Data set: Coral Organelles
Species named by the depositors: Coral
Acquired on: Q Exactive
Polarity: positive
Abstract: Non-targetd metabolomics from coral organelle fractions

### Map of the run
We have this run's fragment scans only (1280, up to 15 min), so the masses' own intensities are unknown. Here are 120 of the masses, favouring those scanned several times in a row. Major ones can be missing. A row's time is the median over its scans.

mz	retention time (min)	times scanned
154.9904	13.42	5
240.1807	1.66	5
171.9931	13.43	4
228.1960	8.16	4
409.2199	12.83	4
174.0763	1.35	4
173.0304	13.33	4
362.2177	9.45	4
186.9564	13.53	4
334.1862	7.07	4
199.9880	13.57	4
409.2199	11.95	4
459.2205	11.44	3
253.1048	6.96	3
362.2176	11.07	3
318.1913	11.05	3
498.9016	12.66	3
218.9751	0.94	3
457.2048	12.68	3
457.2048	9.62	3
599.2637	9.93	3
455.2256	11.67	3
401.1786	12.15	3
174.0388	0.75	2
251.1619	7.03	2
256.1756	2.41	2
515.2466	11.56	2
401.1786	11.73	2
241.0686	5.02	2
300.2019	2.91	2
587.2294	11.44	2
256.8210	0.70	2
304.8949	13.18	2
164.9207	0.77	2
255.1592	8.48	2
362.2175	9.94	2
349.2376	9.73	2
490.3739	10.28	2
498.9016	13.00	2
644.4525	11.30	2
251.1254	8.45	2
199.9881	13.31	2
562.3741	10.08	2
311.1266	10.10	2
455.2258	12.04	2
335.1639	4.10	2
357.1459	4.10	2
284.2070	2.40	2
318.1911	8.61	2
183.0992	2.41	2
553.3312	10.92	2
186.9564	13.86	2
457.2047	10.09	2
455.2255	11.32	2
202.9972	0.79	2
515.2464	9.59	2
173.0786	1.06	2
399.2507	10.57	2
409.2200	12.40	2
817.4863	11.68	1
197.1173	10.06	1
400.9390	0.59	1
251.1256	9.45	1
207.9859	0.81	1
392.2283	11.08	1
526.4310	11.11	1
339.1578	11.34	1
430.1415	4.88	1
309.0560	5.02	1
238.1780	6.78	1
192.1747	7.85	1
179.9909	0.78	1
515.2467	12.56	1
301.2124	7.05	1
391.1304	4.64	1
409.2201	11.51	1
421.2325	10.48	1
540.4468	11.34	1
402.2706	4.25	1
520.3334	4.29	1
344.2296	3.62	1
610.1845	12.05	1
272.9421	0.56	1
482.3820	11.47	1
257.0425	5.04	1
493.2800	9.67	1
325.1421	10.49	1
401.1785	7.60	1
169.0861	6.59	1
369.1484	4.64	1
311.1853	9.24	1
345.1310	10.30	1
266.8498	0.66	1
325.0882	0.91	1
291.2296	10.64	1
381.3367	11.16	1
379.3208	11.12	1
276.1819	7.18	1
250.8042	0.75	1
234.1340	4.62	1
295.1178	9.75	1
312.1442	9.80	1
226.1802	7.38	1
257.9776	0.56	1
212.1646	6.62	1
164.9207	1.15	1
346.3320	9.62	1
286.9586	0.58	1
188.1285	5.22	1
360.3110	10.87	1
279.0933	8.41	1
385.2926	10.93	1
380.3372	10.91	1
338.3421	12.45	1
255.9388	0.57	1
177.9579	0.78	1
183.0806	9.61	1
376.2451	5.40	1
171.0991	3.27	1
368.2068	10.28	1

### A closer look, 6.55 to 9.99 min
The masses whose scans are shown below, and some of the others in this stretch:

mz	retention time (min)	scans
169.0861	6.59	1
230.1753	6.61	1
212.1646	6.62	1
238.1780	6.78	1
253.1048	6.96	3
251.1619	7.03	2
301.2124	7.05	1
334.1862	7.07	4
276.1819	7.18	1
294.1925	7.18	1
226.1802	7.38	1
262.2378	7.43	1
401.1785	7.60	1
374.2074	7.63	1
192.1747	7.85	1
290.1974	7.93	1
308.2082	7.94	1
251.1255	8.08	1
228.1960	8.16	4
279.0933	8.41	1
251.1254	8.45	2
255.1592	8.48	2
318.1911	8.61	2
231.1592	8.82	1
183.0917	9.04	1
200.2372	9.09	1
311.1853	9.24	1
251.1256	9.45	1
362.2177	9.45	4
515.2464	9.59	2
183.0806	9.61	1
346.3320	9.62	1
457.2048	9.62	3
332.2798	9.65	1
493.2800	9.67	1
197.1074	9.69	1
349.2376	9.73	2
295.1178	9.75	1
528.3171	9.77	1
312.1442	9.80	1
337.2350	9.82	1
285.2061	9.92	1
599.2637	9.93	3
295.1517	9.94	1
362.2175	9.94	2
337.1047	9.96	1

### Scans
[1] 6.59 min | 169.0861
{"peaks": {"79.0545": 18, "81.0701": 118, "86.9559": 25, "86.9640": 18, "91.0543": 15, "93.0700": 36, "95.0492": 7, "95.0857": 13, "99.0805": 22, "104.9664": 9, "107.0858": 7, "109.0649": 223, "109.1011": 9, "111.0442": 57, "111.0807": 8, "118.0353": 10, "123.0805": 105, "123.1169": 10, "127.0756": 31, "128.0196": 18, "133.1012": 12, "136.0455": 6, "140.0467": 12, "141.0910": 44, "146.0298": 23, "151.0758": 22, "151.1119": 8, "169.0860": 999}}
Ion C9H13O3+, likely [M+H]+ of C9H12O3; structure open.
Ranked candidates for C9H12O3 [M+H]+: 3-methyl-2-(3-oxobutyl)-2H-furan-5-one, CC(=O)CCC1OC(=O)C=C1C, p=21%; 3,5-dimethyl-5-(2-oxopropyl)furan-2-one, CC(=O)CC1(C)C=C(C)C(=O)O1, p=14%; CC(=O)CCC1=C(C)COC1=O (in silico), p=5%; something else, p=60%
Annotated peaks: 79.0545 C6H7+; 81.0701 C6H9+; 91.0543 C7H7+; 93.0700 C7H9+; 95.0857 C7H11+; 99.0805 C6H11O+; 109.0649 C7H9O+; 111.0442 C6H7O2+; 127.0756 C7H11O2+; 141.0910 C8H13O2+; 151.0758 C9H11O2+; 169.0860 C9H13O3+ (precursor)

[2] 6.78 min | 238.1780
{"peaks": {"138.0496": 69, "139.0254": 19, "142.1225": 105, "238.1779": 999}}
Ion C12H25NNaO2+, likely [M+Na]+ of C12H25NO2; structure open. Another ion of the same compound would help confirm this.
Annotated peaks: 142.1225 C8H16NO+; 238.1779 C12H25NNaO2+ (precursor)

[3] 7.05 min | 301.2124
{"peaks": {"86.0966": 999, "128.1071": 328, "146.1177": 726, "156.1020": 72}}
Ion C15H29N2O4+, likely [M+H]+ of C15H28N2O4; structure open. Likely class: Carboxylic acids and derivatives.
Annotated peaks: 86.0966 C5H12N+; 128.1071 C7H14NO+; 146.1177 C7H16NO2+; 156.1020 C8H14NO2+

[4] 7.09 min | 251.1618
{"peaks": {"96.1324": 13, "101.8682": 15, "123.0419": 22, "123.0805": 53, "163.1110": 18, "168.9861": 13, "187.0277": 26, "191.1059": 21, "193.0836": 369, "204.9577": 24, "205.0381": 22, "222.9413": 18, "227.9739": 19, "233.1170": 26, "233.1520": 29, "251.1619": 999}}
No annotation.

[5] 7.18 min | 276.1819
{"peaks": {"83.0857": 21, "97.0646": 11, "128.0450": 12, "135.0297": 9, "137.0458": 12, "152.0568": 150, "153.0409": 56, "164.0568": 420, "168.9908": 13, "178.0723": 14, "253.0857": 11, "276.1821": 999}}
Level 3: related to *Nc1nc2[nH]cnc2c(=O)[nH]1 with * = one 10:1 alkyl chain, with -CH2 (-14.0157 Da). So [M+H]+ of C14H21N5O. Likely change: one CH2 fewer (demethylated form or lower homolog). The formula is firmer than the structure.
Annotated peaks: 83.0857 C6H11+; 135.0297 C5H3N4O+; 152.0568 C5H6N5O+; 164.0568 C6H6N5O+; 276.1821 C14H22N5O+ (precursor)

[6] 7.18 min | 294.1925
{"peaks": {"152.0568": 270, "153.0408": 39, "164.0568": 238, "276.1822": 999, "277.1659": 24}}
Best ion formula, uncertain: C14H24N5O2+.
Annotated peaks: 152.0568 C5H6N5O+; 164.0568 C6H6N5O+; 276.1822 C14H22N5O+

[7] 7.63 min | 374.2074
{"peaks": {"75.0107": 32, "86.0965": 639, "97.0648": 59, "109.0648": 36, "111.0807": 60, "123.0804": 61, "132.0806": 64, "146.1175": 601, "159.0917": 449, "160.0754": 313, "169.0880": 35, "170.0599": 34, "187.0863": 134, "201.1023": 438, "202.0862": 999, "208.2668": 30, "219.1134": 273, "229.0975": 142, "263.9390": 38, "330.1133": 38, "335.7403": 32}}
Best ion formula, uncertain: C20H28N3O4+.
Ranked candidates for C20H27N3O4 [M+H]+: COC(=O)C(Cc1c[nH]c2ccccc12)NC(=O)C(CC(C)C)NC(C)=O, p=43%; something else, p=57%
Annotated peaks: 86.0965 C5H12N+; 97.0648 C6H9O+; 111.0807 C7H11O+; 132.0806 C9H10N+; 146.1175 C7H16NO2+; 159.0917 C10H11N2+; 160.0754 C10H10NO+; 187.0863 C11H11N2O+; 201.1023 C12H13N2O+; 202.0862 C12H12NO2+; 219.1134 C12H15N2O2+; 229.0975 C13H13N2O2+

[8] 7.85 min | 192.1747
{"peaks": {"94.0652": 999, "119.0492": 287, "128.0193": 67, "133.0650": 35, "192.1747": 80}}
The ion is C13H22N+.
Annotated peaks: 94.0652 C6H8N+; 192.1747 C13H22N+ (precursor)

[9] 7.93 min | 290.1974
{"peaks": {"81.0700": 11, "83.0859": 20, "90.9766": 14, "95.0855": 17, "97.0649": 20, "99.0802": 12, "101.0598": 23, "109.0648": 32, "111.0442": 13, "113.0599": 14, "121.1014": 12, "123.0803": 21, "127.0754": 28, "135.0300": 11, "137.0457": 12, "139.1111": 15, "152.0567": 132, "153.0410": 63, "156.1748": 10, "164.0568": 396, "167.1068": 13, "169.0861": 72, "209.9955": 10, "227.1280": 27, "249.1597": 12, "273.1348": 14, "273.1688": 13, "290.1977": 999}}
Tentatively CCCCCC=CCCCNc1nc2[nH]cnc2c(=O)[nH]1 or a related isomer (C15H23N5O, [M+H]+).
Ranked candidates for C15H23N5O [M+H]+: CCCCCC=CCCCNc1nc2[nH]cnc2c(=O)[nH]1, p=22%; something else, p=78%
Annotated peaks: 83.0859 C6H11+; 95.0855 C7H11+; 97.0649 C6H9O+; 109.0648 C7H9O+; 152.0567 C5H6N5O+; 164.0568 C6H6N5O+; 290.1977 C15H24N5O+ (precursor)

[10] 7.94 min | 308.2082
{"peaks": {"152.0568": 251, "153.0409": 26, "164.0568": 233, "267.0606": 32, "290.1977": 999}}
Ion C15H26N5O2+, likely [M+H]+ of C15H25N5O2; structure open. Likely class: Imidazopyrimidines.
Ranked candidates for C15H25N5O2 [M+H]+: O=c1[nH]c(NCCCCCCCCCCO)nc2nc[nH]c12 (in silico), p=9%; CCCCCCCC(O)CCNc1nc2[nH]cnc2c(=O)[nH]1 (in silico), p=3%; CCCCCCCCC(O)CNc1nc2[nH]cnc2c(=O)[nH]1 (in silico), p=3%; something else, p=85%
Annotated peaks: 152.0568 C5H6N5O+; 164.0568 C6H6N5O+; 290.1977 C15H24N5O+

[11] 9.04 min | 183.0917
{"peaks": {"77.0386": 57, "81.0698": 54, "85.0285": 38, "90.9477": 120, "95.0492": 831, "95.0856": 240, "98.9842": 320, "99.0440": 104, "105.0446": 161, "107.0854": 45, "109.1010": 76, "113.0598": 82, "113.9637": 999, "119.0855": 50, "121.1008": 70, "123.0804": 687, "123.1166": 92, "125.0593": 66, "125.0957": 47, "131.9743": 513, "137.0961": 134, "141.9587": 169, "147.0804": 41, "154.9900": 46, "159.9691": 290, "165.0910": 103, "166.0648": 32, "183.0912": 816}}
Best ion formula, uncertain: C12H11N2+. The call may need more than this one scan. Some main peaks are unassigned, so the spectrum may be mixed.

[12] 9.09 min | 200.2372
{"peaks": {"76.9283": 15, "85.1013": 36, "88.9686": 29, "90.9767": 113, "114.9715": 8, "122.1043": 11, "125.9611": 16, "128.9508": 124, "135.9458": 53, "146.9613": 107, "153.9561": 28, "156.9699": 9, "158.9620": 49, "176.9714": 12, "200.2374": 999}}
Best ion formula, uncertain: C13H30N+. The call may need more than this one scan.

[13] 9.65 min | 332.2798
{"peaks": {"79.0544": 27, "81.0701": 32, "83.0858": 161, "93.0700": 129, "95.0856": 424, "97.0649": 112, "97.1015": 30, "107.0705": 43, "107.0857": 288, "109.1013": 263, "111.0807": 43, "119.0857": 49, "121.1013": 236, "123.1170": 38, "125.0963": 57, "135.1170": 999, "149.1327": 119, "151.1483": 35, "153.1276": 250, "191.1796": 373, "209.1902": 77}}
Ion C18H38NO4+, likely [M+NH4]+ of C18H34O4; structure open.
Ranked candidates for C18H34O4 [M+NH4]+: CC(C)CC(C)(C#CC(C)(CC(C)C)OCCO)OCCO, p=29%; something else, p=71%
Annotated peaks: 83.0858 C6H11+; 93.0700 C7H9+; 95.0856 C7H11+; 97.0649 C6H9O+; 107.0705 C4H11O3+; 107.0857 C8H11+; 109.1013 C8H13+; 111.0807 C7H11O+; 119.0857 C9H11+; 121.1013 C9H13+; 125.0963 C8H13O+; 135.1170 C10H15+; 149.1327 C11H17+; 153.1276 C10H17O+

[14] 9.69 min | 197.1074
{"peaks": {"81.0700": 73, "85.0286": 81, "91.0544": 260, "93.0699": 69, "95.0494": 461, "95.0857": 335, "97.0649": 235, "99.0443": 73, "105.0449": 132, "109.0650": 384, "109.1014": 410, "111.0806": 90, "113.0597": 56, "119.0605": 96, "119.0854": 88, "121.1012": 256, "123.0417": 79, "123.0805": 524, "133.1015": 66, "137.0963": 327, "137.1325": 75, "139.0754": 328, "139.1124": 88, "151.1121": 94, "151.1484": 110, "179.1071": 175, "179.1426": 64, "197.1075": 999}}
Neutral losses: C6H6 to 119.0605. Fragments with one fitting formula: 137.1325 C10H17+, 121.1012 C9H13+, 119.0854 C9H11+, 119.0605 C7H7N2+, 105.0449 C6H5N2+, 95.0857 C7H11+, 93.0699 C7H9+, 91.0544 C7H7+, 81.0700 C6H9+.

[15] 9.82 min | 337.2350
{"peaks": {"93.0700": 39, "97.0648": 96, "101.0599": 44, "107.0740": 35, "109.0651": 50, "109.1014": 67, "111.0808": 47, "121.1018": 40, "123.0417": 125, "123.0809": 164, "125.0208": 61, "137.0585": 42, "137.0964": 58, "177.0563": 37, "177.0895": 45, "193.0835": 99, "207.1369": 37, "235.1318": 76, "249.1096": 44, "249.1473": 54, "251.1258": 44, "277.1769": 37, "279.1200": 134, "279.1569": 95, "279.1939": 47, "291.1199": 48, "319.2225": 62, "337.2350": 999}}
Best ion formula, uncertain: C18H34NaO4+. This scan alone may not settle the call.
Annotated peaks: 93.0700 C7H9+; 97.0648 C6H9O+; 101.0599 C5H9O2+; 109.0651 C7H9O+; 109.1014 C8H13+; 111.0808 C7H11O+; 121.1018 C9H13+; 125.0208 C4H6NaO3+; 137.0964 C9H13O+; 177.0895 C9H14NaO2+; 193.0835 C9H14NaO3+; 249.1473 C13H22NaO3+; 251.1258 C12H20NaO4+; 277.1769 C15H26NaO3+; 279.1569 C14H24NaO4+; 279.1939 C15H28NaO3+; 337.2350 C18H34NaO4+ (precursor)

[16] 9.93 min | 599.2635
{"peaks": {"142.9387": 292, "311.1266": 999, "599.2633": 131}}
Tentative formulas, best first: C30H48O6PS2+ 0.73. Top candidate: [M+H]+ of C30H47O6PS2.

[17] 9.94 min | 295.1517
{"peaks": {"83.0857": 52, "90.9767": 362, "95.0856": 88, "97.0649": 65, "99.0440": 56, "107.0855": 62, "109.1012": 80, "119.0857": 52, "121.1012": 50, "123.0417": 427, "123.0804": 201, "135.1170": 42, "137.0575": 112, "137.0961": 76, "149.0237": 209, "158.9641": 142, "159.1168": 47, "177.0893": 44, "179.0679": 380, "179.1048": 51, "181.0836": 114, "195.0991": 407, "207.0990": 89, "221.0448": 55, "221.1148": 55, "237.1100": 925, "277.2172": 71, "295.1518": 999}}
Best ion formula, uncertain: C14H24NaO5+.
Annotated peaks: 83.0857 C6H11+; 95.0856 C7H11+; 97.0649 C6H9O+; 99.0440 C5H7O2+; 107.0855 C8H11+; 109.1012 C8H13+; 119.0857 C9H11+; 121.1012 C9H13+; 135.1170 C10H15+; 137.0575 C6H10NaO2+; 137.0961 C9H13O+; 159.1168 C12H15+; 177.0893 C9H14NaO2+; 179.0679 C8H12NaO3+; 179.1048 C9H16NaO2+; 181.0836 C8H14NaO3+; 195.0991 C9H16NaO3+; 207.0990 C10H16NaO3+; 221.1148 C11H18NaO3+; 237.1100 C11H18NaO4+; 295.1518 C14H24NaO5+ (precursor)

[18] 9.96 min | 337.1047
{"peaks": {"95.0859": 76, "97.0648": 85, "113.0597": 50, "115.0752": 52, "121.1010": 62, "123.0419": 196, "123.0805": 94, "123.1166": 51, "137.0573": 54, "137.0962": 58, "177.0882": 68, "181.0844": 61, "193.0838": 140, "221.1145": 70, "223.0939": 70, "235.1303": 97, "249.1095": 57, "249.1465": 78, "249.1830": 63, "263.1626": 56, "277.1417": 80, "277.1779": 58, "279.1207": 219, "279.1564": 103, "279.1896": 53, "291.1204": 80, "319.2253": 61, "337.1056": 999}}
Fragments with one fitting formula: 137.0962 C9H13O+, 123.1166 C9H15+, 121.1010 C9H13+, 115.0752 C6H11O2+, 113.0597 C6H9O2+, 97.0648 C6H9O+, 95.0859 C7H11+.

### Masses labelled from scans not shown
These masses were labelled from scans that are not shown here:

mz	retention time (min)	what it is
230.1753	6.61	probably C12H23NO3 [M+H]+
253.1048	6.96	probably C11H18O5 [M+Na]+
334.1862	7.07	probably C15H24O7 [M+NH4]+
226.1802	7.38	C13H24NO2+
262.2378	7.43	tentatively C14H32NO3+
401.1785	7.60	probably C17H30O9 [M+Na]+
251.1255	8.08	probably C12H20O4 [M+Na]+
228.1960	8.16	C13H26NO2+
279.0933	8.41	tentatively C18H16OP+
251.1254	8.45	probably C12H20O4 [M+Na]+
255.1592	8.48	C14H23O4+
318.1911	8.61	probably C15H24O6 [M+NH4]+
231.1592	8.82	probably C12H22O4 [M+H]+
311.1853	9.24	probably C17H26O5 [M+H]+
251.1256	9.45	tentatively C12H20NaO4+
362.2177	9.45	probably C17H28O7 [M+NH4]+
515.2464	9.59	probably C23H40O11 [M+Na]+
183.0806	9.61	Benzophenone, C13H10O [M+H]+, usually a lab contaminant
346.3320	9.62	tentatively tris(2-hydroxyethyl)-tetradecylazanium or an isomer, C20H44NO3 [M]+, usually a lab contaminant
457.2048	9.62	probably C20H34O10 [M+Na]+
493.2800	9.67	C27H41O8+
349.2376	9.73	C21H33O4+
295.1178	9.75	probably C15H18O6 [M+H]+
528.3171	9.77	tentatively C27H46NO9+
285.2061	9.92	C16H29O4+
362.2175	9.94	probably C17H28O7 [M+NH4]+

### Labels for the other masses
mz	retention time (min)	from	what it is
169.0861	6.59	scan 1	probably C9H12O3 [M+H]+
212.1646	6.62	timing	probably [M+H-H2O]+ of the molecule that gives 230.1753 (C12H23NO3)
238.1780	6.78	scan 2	probably C12H25NO2 [M+Na]+
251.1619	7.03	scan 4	unassigned
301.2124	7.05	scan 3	probably C15H28N2O4 [M+H]+
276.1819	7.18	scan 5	probably C14H21N5O [M+H]+
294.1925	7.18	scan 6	tentatively C14H24N5O2+
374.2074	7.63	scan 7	tentatively C20H28N3O4+
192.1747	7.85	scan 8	C13H22N+
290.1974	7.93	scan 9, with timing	tentatively CCCCCC=CCCCNc1nc2[nH]cnc2c(=O)[nH]1 or an isomer, C15H23N5O [M+H]+, though it may just be [M+H-H2O]+ of the molecule that gives 308.2082 (C15H25N5O2)
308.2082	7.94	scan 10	probably C15H25N5O2 [M+H]+
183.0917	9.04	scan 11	tentatively C12H11N2+ (the spectrum may be mixed)
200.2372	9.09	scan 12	tentatively C13H30N+
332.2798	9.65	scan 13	probably C18H34O4 [M+NH4]+
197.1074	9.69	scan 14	unassigned
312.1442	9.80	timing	probably [M+NH4]+ of the molecule that gives 295.1178 (C15H18O6)
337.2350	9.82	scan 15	tentatively C18H34NaO4+
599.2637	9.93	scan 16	unassigned
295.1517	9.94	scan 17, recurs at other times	tentatively C14H24NaO5+ (perhaps background, or a peak's tail)
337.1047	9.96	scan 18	unassigned

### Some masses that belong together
- At 6.61 min, 2 masses probably come from one molecule, C12H23NO3: 230.1753 [M+H]+ and 212.1646 [M+H-H2O]+.
- At 9.75 min, 2 masses probably come from one molecule, C15H18O6: 295.1178 [M+H]+ and 312.1442 [M+NH4]+.